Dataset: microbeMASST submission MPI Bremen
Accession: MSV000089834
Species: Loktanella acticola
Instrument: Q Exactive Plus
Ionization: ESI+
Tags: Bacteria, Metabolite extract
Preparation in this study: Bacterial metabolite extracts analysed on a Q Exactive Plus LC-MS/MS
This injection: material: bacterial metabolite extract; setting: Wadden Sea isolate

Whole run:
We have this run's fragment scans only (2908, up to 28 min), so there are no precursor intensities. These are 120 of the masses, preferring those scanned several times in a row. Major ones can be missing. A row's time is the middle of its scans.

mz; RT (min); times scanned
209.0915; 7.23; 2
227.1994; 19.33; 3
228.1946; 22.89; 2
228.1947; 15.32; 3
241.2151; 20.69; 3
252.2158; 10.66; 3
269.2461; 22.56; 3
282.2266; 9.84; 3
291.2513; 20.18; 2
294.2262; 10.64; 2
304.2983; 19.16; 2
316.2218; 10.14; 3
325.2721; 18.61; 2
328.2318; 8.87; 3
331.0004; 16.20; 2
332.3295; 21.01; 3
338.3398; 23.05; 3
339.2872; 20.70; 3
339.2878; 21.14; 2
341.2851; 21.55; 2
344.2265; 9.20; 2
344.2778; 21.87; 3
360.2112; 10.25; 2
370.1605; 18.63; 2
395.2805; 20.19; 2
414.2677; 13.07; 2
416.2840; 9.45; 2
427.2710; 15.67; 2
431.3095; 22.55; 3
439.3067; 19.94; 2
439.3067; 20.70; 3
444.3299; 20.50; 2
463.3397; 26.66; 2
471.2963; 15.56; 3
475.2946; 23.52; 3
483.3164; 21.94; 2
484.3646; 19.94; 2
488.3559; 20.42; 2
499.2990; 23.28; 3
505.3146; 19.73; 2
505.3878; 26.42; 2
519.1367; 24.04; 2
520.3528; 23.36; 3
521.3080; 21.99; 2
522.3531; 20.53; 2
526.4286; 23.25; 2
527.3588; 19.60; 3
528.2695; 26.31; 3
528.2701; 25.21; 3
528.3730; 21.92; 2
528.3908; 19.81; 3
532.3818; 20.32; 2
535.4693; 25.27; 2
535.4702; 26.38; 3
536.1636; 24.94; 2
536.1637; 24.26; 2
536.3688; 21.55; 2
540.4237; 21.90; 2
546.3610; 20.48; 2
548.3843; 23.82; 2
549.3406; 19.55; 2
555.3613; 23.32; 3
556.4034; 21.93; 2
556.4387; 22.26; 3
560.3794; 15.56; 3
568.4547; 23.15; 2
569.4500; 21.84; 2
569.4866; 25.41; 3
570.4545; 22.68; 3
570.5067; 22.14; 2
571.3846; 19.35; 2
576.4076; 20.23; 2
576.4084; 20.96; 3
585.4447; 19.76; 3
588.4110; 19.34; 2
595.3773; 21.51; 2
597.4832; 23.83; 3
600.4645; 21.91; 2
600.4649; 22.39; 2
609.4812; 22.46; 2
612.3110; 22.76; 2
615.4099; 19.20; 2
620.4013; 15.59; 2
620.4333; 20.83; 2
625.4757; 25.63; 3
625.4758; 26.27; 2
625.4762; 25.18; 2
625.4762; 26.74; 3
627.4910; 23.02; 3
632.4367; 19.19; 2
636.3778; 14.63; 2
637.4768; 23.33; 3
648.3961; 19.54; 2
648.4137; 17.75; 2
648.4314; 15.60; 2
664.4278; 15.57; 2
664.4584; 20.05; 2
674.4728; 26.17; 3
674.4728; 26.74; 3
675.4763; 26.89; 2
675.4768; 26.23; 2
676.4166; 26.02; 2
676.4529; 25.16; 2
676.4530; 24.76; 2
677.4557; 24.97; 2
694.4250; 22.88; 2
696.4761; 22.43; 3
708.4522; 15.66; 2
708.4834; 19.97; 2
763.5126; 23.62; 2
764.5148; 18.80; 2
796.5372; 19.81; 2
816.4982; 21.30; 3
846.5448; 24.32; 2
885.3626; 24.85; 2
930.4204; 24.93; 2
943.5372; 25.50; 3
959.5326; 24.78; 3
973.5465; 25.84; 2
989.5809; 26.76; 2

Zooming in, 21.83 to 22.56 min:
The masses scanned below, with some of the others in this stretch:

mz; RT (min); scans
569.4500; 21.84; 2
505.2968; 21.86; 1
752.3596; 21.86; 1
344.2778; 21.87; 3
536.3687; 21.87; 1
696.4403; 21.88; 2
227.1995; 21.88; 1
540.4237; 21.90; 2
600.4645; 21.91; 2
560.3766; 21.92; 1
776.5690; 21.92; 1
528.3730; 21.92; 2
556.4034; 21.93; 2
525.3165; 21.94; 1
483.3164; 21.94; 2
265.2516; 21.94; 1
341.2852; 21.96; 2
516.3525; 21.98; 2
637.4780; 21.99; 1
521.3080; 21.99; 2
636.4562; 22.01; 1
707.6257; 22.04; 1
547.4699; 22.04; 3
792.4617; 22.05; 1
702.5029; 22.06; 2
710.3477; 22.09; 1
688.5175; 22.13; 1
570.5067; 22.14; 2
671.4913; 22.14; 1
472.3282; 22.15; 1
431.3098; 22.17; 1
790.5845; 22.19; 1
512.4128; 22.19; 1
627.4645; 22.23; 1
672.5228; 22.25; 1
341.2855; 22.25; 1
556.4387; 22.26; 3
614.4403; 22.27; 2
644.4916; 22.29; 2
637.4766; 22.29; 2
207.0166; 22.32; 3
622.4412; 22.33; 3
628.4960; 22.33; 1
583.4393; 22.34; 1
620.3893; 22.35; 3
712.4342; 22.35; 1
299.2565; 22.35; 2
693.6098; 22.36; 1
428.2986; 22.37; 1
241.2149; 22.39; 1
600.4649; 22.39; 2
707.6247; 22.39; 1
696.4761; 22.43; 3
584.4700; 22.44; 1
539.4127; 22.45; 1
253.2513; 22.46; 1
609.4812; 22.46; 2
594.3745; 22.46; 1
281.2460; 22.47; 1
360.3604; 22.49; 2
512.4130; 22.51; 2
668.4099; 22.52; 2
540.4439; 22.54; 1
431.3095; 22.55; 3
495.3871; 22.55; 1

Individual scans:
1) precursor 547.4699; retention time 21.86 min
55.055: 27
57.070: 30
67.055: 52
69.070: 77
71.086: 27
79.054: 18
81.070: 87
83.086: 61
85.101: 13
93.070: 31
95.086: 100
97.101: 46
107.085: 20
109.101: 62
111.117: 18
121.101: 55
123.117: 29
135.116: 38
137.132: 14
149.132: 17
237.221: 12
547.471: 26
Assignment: Ion formula C35H63O4+; adduct and structure open. Estimated probability 0.99. Class: Glycerolipids.
Peak formulas, by exact mass: 55.055 C4H7+; 57.070 C4H9+; 67.055 C5H7+; 69.070 C5H9+; 71.086 C5H11+; 79.054 C6H7+; 81.070 C6H9+; 83.086 C6H11+; 85.101 C6H13+; 93.070 C7H9+; 95.086 C7H11+; 97.101 C7H13+; 107.085 C8H11+; 109.101 C8H13+; 111.117 C8H15+; 121.101 C9H13+; 123.117 C9H15+; 135.116 C10H15+; 137.132 C10H17+; 149.132 C11H17+; 237.221 C16H29O+; 547.471 C35H63O4+ precursor

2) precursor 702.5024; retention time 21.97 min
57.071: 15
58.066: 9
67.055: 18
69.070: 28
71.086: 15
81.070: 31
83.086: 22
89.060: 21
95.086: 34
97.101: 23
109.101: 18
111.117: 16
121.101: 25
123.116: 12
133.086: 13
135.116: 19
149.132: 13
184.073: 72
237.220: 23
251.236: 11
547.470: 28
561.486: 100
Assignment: Ion formula C38H73NO8P+; adduct and structure open. Estimated probability 1.00.
Peak formulas, by exact mass: 57.071 C4H9+; 58.066 C3H8N+; 67.055 C5H7+; 69.070 C5H9+; 71.086 C5H11+; 81.070 C6H9+; 83.086 C6H11+; 95.086 C7H11+; 97.101 C7H13+; 109.101 C8H13+; 111.117 C8H15+; 121.101 C9H13+; 123.116 C9H15+; 135.116 C10H15+; 149.132 C11H17+; 184.073 C5H15NO4P+; 237.220 C16H29O+; 251.236 C17H31O+; 547.470 C35H63O4+ loss of C3H10NO4P; 561.486 C36H65O4+ loss of C2H8NO4P

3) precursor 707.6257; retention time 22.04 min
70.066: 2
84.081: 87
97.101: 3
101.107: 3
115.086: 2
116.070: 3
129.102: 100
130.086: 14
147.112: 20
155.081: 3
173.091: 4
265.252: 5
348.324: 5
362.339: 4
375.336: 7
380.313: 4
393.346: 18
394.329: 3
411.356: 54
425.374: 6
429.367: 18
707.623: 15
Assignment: C43H83N2O5+; most likely C43H82N2O5 as [M+H]+. No structure assigned. Estimated probability 0.94. Class: Carboxylic acids and derivatives.
Peak formulas, by exact mass: 84.081 C5H10N+; 129.102 C6H13N2O+; 130.086 C6H12NO2+; 147.112 C6H15N2O2+; 173.091 C7H13N2O3+; 265.252 C18H33O+; 348.324 C23H42NO+; 375.336 C24H43N2O+; 393.346 C24H45N2O2+; 411.356 C24H47N2O3+; 425.374 C25H49N2O3+; 429.367 C24H49N2O4+; 707.623 C43H83N2O5+ precursor

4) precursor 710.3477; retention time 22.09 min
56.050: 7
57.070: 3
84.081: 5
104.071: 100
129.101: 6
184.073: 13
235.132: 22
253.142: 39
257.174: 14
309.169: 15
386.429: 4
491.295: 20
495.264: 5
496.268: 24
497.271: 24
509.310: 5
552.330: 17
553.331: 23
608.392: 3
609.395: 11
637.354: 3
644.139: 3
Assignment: Small ions: 104.071 C4H10NO2+, 84.081 C5H10N+.

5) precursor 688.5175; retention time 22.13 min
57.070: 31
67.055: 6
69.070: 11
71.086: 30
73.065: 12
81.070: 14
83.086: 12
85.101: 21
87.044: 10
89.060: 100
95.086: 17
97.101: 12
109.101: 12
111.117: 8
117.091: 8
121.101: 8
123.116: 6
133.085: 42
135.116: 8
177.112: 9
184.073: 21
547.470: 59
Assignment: C34H74NO12+; most likely C34H70O12 as [M+NH4]+. No structure assigned. Estimated probability 0.93.
Possible structures for C34H70O12 [M+NH4]+ (probability): CCCCCCCCCCCCOCCOCCOCCOCCOCCOCCOCCOCCOCCOCCOCCO: 0.50; none of these: 0.50
Peak formulas, by exact mass: 57.070 C4H9+; 67.055 C5H7+; 69.070 C5H9+; 71.086 C5H11+; 73.065 C4H9O+; 81.070 C6H9+; 83.086 C6H11+; 85.101 C6H13+; 87.044 C4H7O2+; 89.060 C4H9O2+; 95.086 C7H11+; 97.101 C7H13+; 109.101 C8H13+; 111.117 C8H15+; 117.091 C6H13O2+; 121.101 C9H13+; 123.116 C9H15+; 133.085 C6H13O3+; 135.116 C10H15+; 177.112 C8H17O4+

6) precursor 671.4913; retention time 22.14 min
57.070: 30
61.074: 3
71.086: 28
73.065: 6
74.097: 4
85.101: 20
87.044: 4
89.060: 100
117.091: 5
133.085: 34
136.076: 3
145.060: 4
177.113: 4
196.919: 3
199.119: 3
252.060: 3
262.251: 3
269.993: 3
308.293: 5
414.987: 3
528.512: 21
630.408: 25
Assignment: Appears at about the same time as scan 5, and together they fit one molecule, C34H70O12, as [M+NH4]+ there and [M+H]+ here. [M+H]+ of C34H70O12; a weak lead is CCCCCCCCCCCCOCCOCCOCCOCCOCCOCCOCCOCCOCCOCCOCCO or something close to it. Estimated probability 0.50. Class: Organooxygen compounds.
Peak formulas, by exact mass: 57.070 C4H9+; 71.086 C5H11+; 73.065 C4H9O+; 85.101 C6H13+; 87.044 C4H7O2+; 89.060 C4H9O2+; 117.091 C6H13O2+; 133.085 C6H13O3+; 177.113 C8H17O4+

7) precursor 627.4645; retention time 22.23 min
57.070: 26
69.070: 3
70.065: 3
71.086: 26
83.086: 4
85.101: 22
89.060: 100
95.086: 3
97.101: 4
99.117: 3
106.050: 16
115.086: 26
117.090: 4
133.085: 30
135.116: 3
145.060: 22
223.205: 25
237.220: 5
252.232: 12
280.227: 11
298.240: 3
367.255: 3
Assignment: [M+H]+ of C32H66O11; probably CCCCCCCCCCCCOCCOCCOCCOCCOCCOCCOCCOCCOCCOCCO or a near isomer. Estimated probability 0.71. Class: Organooxygen compounds.
Peak formulas, by exact mass: 57.070 C4H9+; 71.086 C5H11+; 83.086 C6H11+; 85.101 C6H13+; 89.060 C4H9O2+; 97.101 C7H13+; 133.085 C6H13O3+; 223.205 C15H27O+; 237.220 C16H29O+

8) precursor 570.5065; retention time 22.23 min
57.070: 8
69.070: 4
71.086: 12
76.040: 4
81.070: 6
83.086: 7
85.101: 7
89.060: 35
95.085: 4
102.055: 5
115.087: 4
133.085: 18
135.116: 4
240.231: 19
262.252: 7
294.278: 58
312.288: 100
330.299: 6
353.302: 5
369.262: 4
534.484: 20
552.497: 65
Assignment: C34H68NO5+; most likely C34H67NO5 as [M+H]+. No structure assigned. Estimated probability 0.94.
Peak formulas, by exact mass: 57.070 C4H9+; 69.070 C5H9+; 71.086 C5H11+; 76.040 C2H6NO2+; 81.070 C6H9+; 83.086 C6H11+; 85.101 C6H13+; 102.055 C4H8NO2+; 240.231 C15H30NO+; 262.252 C18H32N+; 294.278 C19H36NO+; 312.288 C19H38NO2+; 330.299 C19H40NO3+; 552.497 C34H66NO4+ loss of H2O

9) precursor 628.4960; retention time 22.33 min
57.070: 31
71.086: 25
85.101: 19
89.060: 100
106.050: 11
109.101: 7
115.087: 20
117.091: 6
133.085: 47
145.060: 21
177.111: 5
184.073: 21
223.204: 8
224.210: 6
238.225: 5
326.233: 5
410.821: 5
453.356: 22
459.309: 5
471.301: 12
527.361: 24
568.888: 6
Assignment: C32H70NO10+; most likely C32H66O10 as [M+NH4]+. No structure assigned. Estimated probability 1.00. Class: Organooxygen compounds.
Possible structures for C32H66O10 [M+NH4]+ (probability): CCCCCCCCCCCCCCOCCOCCOCCOCCOCCOCCOCCOCCOCCO: 0.44; CCCCCCCCCCCCOCC(CC)OCCOCCOCCOCCOCCOCCOCCOCCO: 0.09; CCCCCCCCCCCCOCCCCOCCOCCOCCOCCOCCOCCOCCOCCO: 0.05; CCCCCCCCOCCOCCOCCOCCOCCOCCOCCOCCOCCOCCCCCC: 0.04; none of these: 0.38
Peak formulas, by exact mass: 57.070 C4H9+; 71.086 C5H11+; 85.101 C6H13+; 89.060 C4H9O2+; 109.101 C8H13+; 133.085 C6H13O3+; 177.111 C8H17O4+; 326.233 C18H32NO4+

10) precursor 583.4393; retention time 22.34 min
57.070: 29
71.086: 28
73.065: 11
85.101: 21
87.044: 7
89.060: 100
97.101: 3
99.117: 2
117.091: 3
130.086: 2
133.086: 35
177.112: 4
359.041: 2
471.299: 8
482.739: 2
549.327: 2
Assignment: [M+H]+ of C30H62O10; probably Polidocanol, CCCCCCCCCCCCOCCOCCOCCOCCOCCOCCOCCOCCOCCO or a near isomer. Estimated probability 0.87. Class: Organooxygen compounds.
Peak formulas, by exact mass: 57.070 C4H9+; 71.086 C5H11+; 73.065 C4H9O+; 85.101 C6H13+; 87.044 C4H7O2+; 89.060 C4H9O2+; 133.086 C6H13O3+

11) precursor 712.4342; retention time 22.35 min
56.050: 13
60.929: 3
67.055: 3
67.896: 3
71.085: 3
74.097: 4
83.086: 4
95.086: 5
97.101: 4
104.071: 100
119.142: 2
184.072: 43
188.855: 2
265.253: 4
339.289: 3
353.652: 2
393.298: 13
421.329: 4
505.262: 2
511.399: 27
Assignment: Small ions: 104.071 C4H10NO2+, 95.086 C7H11+. Candidate ion formulas, none certain: C34H67NO12P+ 0.16.

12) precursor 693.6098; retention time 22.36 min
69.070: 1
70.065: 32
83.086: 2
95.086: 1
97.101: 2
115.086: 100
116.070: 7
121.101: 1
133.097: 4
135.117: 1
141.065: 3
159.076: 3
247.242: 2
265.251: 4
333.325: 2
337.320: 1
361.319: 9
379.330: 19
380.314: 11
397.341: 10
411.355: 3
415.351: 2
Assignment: C42H81N2O5+; most likely C42H80N2O5 as [M+H]+. No structure assigned. Estimated probability 0.98. Class: Carboxylic acids and derivatives.
Possible structures for C42H80N2O5 [M+H]+ (probability): CCCCCCCCCCCCCCCC(CC(=O)NC(CCCN)C(=O)O)OC(=O)CCCCCCCCCC1CC1CCCCCC: 0.24; CCCCCCCCCC=CCCCCCCCC(=O)OC(CCCCCCCCC)CCCCCCCC(=O)NC(CCCN)C(=O)O: 0.03; CCCCCCCCC=CCCCCCCCCC(=O)OC(CCCCCCCCCCCCCCC)CC(=O)NC(CCCN)C(=O)O (in silico): 0.03; none of these: 0.70
Peak formulas, by exact mass: 70.065 C4H8N+; 115.086 C5H11N2O+; 116.070 C5H10NO2+; 361.319 C23H41N2O+; 379.330 C23H43N2O2+; 380.314 C23H42NO3+; 397.341 C23H45N2O3+

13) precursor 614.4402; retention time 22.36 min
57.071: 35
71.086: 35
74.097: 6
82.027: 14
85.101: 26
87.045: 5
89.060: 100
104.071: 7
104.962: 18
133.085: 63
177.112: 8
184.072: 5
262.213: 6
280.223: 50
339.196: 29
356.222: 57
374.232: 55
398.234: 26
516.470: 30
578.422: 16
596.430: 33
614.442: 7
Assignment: C32H65NNaO6S+; most likely C32H65NO6S as [M+Na]+. No structure assigned. Estimated probability 0.87. Class: Fatty Acyls. This ion alone may not settle the call.
Peak formulas, by exact mass: 57.071 C4H9+; 71.086 C5H11+; 74.097 C4H12N+; 82.027 C2H5NNaO+; 85.101 C6H13+; 87.045 C4H7O2+; 104.071 C4H10NO2+; 104.962 H2NaO3S+; 262.213 C15H29NNaO+; 339.196 C17H32NaO3S+; 356.222 C17H35NNaO3S+; 374.232 C17H37NNaO4S+; 398.234 C19H37NNaO4S+; 596.430 C32H63NNaO5S+ loss of H2O; 614.442 C32H65NNaO6S+ precursor

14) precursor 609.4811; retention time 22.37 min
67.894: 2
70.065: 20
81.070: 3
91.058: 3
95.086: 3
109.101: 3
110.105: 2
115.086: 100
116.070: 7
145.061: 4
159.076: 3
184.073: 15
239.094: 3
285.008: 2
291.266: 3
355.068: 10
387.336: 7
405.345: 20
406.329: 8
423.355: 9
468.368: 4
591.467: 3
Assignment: C35H65N2O6+; most likely C35H64N2O6 as [M+H]+. No structure assigned. Estimated probability 0.71. Class: Carboxylic acids and derivatives.
Peak formulas, by exact mass: 70.065 C4H8N+; 115.086 C5H11N2O+; 116.070 C5H10NO2+; 387.336 C25H43N2O+

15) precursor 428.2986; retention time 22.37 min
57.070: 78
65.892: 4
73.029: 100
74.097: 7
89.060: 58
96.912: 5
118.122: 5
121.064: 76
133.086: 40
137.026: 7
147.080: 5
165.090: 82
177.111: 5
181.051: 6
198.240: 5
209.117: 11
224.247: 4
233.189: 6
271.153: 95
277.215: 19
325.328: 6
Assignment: C23H42NO6+; most likely C23H38O6 as [M+NH4]+. No structure assigned. Estimated probability 0.89.
Peak formulas, by exact mass: 57.070 C4H9+; 73.029 C3H5O2+; 121.064 C8H9O+; 147.080 C10H11O+; 165.090 C10H13O2+; 209.117 C12H17O3+; 233.189 C16H25O+ loss of C7H17NO5; 271.153 C14H23O5+ loss of C9H19NO; 277.215 C18H29O2+ loss of C5H13NO4

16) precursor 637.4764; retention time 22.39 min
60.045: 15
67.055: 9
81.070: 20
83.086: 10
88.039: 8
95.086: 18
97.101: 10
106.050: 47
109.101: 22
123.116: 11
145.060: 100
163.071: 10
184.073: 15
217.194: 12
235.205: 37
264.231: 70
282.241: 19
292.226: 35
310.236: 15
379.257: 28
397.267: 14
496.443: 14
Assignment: [M+H]+ of C36H64N2O7; a weak lead is CCCCCC=CCCCCCCCC(=O)OC(C=CCCCCCC)CCCCCCC(=O)NCC(=O)NC(CO)C(=O)O or something close to it. Estimated probability 0.51.
Possible structures for C36H64N2O7 [M+H]+ (probability): CCCCCC=CCCCCCCCC(=O)OC(C=CCCCCCC)CCCCCCC(=O)NCC(=O)NC(CO)C(=O)O: 0.18; CC(C)CCCCCCCC=CCCC(=O)OC(CC=CCCCCCCCC(C)C)CC(=O)NCC(=O)NC(CO)C(=O)O (in silico): 0.03; none of these: 0.79
Peak formulas, by exact mass: 60.045 C2H6NO+; 67.055 C5H7+; 81.070 C6H9+; 83.086 C6H11+; 88.039 C3H6NO2+; 95.086 C7H11+; 97.101 C7H13+; 106.050 C3H8NO3+; 109.101 C8H13+; 123.116 C9H15+; 145.060 C5H9N2O3+; 163.071 C5H11N2O4+; 217.194 C16H25+; 235.205 C16H27O+; 264.231 C17H30NO+; 282.241 C17H32NO2+; 292.226 C18H30NO2+; 310.236 C18H32NO3+; 379.257 C21H35N2O4+

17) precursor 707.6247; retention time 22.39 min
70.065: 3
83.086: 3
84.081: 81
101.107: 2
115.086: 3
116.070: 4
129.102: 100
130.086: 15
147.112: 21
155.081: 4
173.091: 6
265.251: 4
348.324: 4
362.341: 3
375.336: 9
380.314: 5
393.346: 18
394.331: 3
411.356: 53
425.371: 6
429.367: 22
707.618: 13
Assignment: Ion formula probably C43H83N2O5+. Estimated probability 0.78.
Peak formulas, by exact mass: 84.081 C5H10N+; 116.070 C5H10NO2+; 129.102 C6H13N2O+; 130.086 C6H12NO2+; 147.112 C6H15N2O2+; 155.081 C7H11N2O2+; 173.091 C7H13N2O3+; 375.336 C24H43N2O+; 380.314 C23H42NO3+; 393.346 C24H45N2O2+; 411.356 C24H47N2O3+; 425.371 C25H49N2O3+; 429.367 C24H49N2O4+

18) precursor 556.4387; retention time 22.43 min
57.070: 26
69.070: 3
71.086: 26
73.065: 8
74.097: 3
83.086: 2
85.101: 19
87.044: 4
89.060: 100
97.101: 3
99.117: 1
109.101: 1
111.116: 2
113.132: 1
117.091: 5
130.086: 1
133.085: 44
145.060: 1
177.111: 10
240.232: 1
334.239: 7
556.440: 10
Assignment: [M+NH4]+ of C28H58O9; probably Octaethylene glycol monododecyl ether, CCCCCCCCCCCCOCCOCCOCCOCCOCCOCCOCCOCCO or a near isomer. Estimated probability 0.74. Class: Organooxygen compounds.
Peak formulas, by exact mass: 57.070 C4H9+; 71.086 C5H11+; 73.065 C4H9O+; 85.101 C6H13+; 87.044 C4H7O2+; 89.060 C4H9O2+; 117.091 C6H13O2+; 133.085 C6H13O3+; 177.111 C8H17O4+; 556.440 C28H62NO9+ precursor

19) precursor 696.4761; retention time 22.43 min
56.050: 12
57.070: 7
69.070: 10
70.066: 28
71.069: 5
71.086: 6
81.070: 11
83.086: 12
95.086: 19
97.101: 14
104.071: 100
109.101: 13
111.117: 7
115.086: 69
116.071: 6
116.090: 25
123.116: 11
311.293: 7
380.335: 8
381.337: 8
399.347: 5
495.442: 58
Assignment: Small ions: 123.116 C9H15+, 116.071 C5H10NO2+, 115.086 C5H11N2O+, 111.117 C8H15+, 109.101 C8H13+, 104.071 C4H10NO2+, 97.101 C7H13+, 95.086 C7H11+, 83.086 C6H11+, 81.070 C6H9+, 71.086 C5H11+, 70.066 C4H8N+, 69.070 C5H9+. Candidate ion formulas, none certain: C37H66N3O9+ 0.20.

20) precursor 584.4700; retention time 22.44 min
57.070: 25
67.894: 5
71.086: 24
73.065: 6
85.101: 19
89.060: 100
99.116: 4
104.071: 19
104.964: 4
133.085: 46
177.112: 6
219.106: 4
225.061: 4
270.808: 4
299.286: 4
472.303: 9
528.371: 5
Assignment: [M+NH4]+ of C30H62O9; a weak lead is CCCCCCCCCCCCCCOCCOCCOCCOCCOCCOCCOCCOCCO or something close to it. Estimated probability 0.53. Class: Organooxygen compounds.
Possible structures for C30H62O9 [M+NH4]+ (probability): CCCCCCCCCCCCCCOCCOCCOCCOCCOCCOCCOCCOCCO: 0.40; none of these: 0.60
Peak formulas, by exact mass: 57.070 C4H9+; 71.086 C5H11+; 73.065 C4H9O+; 85.101 C6H13+; 89.060 C4H9O2+; 99.116 C7H15+; 133.085 C6H13O3+; 177.112 C8H17O4+; 225.061 C7H13O8+

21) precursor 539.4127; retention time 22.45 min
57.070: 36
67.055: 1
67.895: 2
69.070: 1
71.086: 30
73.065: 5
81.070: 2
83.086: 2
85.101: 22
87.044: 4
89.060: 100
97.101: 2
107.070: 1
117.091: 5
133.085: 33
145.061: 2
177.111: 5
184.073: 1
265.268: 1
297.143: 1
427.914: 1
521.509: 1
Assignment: [M+H]+ of C28H58O9; probably Octaethylene glycol monododecyl ether, CCCCCCCCCCCCOCCOCCOCCOCCOCCOCCOCCOCCO or a near isomer. Estimated probability 0.72.
Peak formulas, by exact mass: 57.070 C4H9+; 71.086 C5H11+; 73.065 C4H9O+; 85.101 C6H13+; 87.044 C4H7O2+; 89.060 C4H9O2+; 117.091 C6H13O2+; 133.085 C6H13O3+; 177.111 C8H17O4+

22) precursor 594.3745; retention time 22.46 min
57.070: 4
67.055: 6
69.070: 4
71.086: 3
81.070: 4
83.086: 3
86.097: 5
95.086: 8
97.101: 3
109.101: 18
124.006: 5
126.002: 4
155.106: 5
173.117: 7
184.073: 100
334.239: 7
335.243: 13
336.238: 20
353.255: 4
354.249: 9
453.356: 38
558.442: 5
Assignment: Ion formula probably C29H57NO9P+. Estimated probability 0.78. Class: Glycerophospholipids.
Peak formulas, by exact mass: 67.055 C5H7+; 86.097 C5H12N+; 95.086 C7H11+; 109.101 C8H13+; 155.106 C9H15O2+; 173.117 C9H17O3+; 184.073 C5H15NO4P+; 335.243 C17H35O6+; 336.238 C16H34NO6+; 453.356 C27H49O5+ loss of C2H8NO4P

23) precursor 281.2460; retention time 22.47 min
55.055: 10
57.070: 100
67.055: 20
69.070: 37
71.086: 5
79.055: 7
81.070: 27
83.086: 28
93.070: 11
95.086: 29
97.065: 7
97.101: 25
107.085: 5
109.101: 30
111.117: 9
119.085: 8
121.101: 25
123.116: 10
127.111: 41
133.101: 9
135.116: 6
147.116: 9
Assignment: Ion formula C18H33O2+; adduct and structure open. Estimated probability 1.00. Class: Fatty Acyls.
Possible structures for C18H34O3 [M+H-H2O]+ (probability): 11-Oxooctadecanoic acid, CCCCCCCC(=O)CCCCCCCCCC(=O)O: 0.37; none of these: 0.63
Peak formulas, by exact mass: 55.055 C4H7+; 57.070 C4H9+; 67.055 C5H7+; 69.070 C5H9+; 71.086 C5H11+; 79.055 C6H7+; 81.070 C6H9+; 83.086 C6H11+ loss of C12H22O2; 93.070 C7H9+ loss of C11H24O2; 95.086 C7H11+ loss of C11H22O2; 97.065 C6H9O+ loss of C12H24O; 97.101 C7H13+ loss of C11H20O2; 107.085 C8H11+ loss of C10H22O2; 109.101 C8H13+ loss of C10H20O2; 111.117 C8H15+ loss of C10H18O2; 119.085 C9H11+; 121.101 C9H13+ loss of C9H20O2; 123.116 C9H15+ loss of C9H18O2; 127.111 C8H15O+ loss of C10H18O; 133.101 C10H13+; 135.116 C10H15+ loss of C8H18O2; 147.116 C11H15+

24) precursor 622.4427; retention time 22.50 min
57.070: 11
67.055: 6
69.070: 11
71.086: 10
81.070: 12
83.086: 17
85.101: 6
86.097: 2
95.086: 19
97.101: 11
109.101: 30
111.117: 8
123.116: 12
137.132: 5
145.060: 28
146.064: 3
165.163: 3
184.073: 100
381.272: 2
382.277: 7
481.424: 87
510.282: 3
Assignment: Ion formula C32H65NO8P+; adduct and structure open. Estimated probability 1.00. Class: Glycerophospholipids.
Peak formulas, by exact mass: 57.070 C4H9+; 67.055 C5H7+; 69.070 C5H9+; 71.086 C5H11+; 81.070 C6H9+; 83.086 C6H11+; 85.101 C6H13+; 95.086 C7H11+; 97.101 C7H13+; 109.101 C8H13+; 111.117 C8H15+; 123.116 C9H15+; 137.132 C10H17+; 184.073 C5H15NO4P+; 481.424 C30H57O4+ loss of C2H8NO4P

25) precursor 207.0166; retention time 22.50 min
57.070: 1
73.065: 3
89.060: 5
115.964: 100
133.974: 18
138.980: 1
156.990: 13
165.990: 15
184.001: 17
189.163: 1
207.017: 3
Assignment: Likely inorganic or metal-containing ion. Estimated probability 0.80.

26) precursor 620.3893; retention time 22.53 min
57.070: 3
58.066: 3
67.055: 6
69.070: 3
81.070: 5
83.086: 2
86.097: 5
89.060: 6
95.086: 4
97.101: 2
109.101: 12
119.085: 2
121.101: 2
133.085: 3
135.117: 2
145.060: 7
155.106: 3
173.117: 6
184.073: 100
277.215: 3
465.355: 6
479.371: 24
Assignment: Ion formula probably C31H59NO9P+. Estimated probability 0.89. Class: Glycerophospholipids.
Peak formulas, by exact mass: 67.055 C5H7+; 81.070 C6H9+; 86.097 C5H12N+; 109.101 C8H13+; 173.117 C9H17O3+; 184.073 C5H15NO4P+; 465.355 C28H49O5+ loss of C3H10NO4P; 479.371 C29H51O5+ loss of C2H8NO4P

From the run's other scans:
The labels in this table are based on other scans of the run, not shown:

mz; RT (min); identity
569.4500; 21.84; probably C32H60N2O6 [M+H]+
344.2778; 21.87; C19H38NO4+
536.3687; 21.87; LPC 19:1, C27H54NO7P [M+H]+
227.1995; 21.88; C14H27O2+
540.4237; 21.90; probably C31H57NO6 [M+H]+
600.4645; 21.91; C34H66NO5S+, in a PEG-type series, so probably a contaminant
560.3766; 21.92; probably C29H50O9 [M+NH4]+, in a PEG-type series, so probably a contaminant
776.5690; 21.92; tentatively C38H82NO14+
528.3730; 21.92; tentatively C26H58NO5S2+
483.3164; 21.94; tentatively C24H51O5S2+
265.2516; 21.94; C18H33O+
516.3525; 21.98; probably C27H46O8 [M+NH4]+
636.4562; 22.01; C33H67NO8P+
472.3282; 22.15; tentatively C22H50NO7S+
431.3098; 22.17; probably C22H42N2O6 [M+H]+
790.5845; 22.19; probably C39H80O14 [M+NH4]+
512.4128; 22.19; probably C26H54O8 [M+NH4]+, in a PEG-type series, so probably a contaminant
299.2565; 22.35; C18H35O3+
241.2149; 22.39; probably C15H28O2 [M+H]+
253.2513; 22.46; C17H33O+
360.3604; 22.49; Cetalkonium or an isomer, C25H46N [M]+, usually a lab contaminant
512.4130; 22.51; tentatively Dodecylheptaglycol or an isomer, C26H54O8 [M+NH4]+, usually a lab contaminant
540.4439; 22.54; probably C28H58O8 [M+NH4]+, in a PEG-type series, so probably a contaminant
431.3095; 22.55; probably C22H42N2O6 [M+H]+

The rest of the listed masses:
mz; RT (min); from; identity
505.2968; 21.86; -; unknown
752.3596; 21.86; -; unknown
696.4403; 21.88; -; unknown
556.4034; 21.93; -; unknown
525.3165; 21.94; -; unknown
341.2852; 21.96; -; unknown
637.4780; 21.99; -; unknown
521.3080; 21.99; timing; probably [M+Na]+ of the molecule that gives 516.3525 (C27H46O8)
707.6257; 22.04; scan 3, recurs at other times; probably C43H82N2O5 [M+H]+ (perhaps background, or a peak's tail)
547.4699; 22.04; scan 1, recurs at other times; C35H63O4+ (perhaps background, or a peak's tail)
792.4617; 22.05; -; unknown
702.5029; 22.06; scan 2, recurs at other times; C38H73NO8P+ (perhaps background, or a peak's tail)
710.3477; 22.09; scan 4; unknown
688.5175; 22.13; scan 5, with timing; probably [M+NH4]+ of the molecule that gives 671.4913 (C34H70O12), usually a lab contaminant
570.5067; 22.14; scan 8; probably C34H67NO5 [M+H]+
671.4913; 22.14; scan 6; tentatively CCCCCCCCCCCCOCCOCCOCCOCCOCCOCCOCCOCCOCCOCCOCCO or an isomer, C34H70O12 [M+H]+, usually a lab contaminant
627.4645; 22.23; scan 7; likely CCCCCCCCCCCCOCCOCCOCCOCCOCCOCCOCCOCCOCCOCCO or an isomer, C32H66O11 [M+H]+, usually a lab contaminant
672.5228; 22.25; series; likely an ethoxylated polymer, in a series 44.026 Da apart in neutral mass
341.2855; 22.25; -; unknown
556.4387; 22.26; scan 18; likely Octaethylene glycol monododecyl ether or an isomer, C28H58O9 [M+NH4]+, usually a lab contaminant
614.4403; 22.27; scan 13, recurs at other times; probably C32H65NO6S [M+Na]+ (perhaps background, or a peak's tail)
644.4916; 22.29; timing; probably [M+NH4]+ of the molecule that gives 627.4645 (likely CCCCCCCCCCCCOCCOCCOCCOCCOCCOCCOCCOCCOCCOCCO or an isomer), usually a lab contaminant
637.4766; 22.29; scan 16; tentatively CCCCCC=CCCCCCCCC(=O)OC(C=CCCCCCC)CCCCCCC(=O)NCC(=O)NC(CO)C(=O)O or an isomer, C36H64N2O7 [M+H]+
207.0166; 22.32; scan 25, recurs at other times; probably an inorganic or metal-containing ion (perhaps background, or a peak's tail)
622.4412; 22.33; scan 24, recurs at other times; C32H65NO8P+ (perhaps background, or a peak's tail)
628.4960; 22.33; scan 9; probably C32H66O10 [M+NH4]+, in a PEG-type series, so probably a contaminant
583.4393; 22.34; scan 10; likely Polidocanol or an isomer, C30H62O10 [M+H]+, usually a lab contaminant
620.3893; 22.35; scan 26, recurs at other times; tentatively C31H59NO9P+ (perhaps background, or a peak's tail)
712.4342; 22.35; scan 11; unknown
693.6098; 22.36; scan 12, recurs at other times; probably C42H80N2O5 [M+H]+ (perhaps background, or a peak's tail)
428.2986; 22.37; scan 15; probably C23H38O6 [M+NH4]+
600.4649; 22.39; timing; probably [M+NH4]+ of the molecule that gives 583.4393 (likely Polidocanol or an isomer), usually a lab contaminant
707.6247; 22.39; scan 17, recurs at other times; tentatively C43H83N2O5+ (perhaps background, or a peak's tail)
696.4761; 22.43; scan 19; unknown
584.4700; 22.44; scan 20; tentatively CCCCCCCCCCCCCCOCCOCCOCCOCCOCCOCCOCCOCCO or an isomer, C30H62O9 [M+NH4]+, usually a lab contaminant
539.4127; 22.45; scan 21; likely Octaethylene glycol monododecyl ether or an isomer, C28H58O9 [M+H]+, usually a lab contaminant
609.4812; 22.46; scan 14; probably C35H64N2O6 [M+H]+
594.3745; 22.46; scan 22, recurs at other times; tentatively C29H57NO9P+ (perhaps background, or a peak's tail)
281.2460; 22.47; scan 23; C18H33O2+
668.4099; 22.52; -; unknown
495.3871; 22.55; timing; probably [M+H]+ of the molecule that gives 512.4130 (tentatively Dodecylheptaglycol or an isomer), usually a lab contaminant

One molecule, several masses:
- At 21.98 min, 2 masses probably come from one molecule, C27H46O8: 516.3525 [M+NH4]+ and 521.3080 [M+Na]+.
- At 22.14 min, 2 masses probably come from one molecule, tentatively CCCCCCCCCCCCOCCOCCOCCOCCOCCOCCOCCOCCOCCOCCOCCO or an isomer (C34H70O12), usually a lab contaminant: 671.4913 [M+H]+ and 688.5175 [M+NH4]+.
- At 22.23 min, 2 masses probably come from one molecule, likely CCCCCCCCCCCCOCCOCCOCCOCCOCCOCCOCCOCCOCCOCCO or an isomer (C32H66O11), usually a lab contaminant: 627.4645 [M+H]+ and 644.4916 [M+NH4]+.
- At 22.34 min, 2 masses probably come from one molecule, likely Polidocanol or an isomer (C30H62O10), usually a lab contaminant: 583.4393 [M+H]+ and 600.4649 [M+NH4]+.
- At 22.51 min, 2 masses probably come from one molecule, tentatively Dodecylheptaglycol or an isomer (C26H54O8), usually a lab contaminant: 512.4130 [M+NH4]+ and 495.3871 [M+H]+.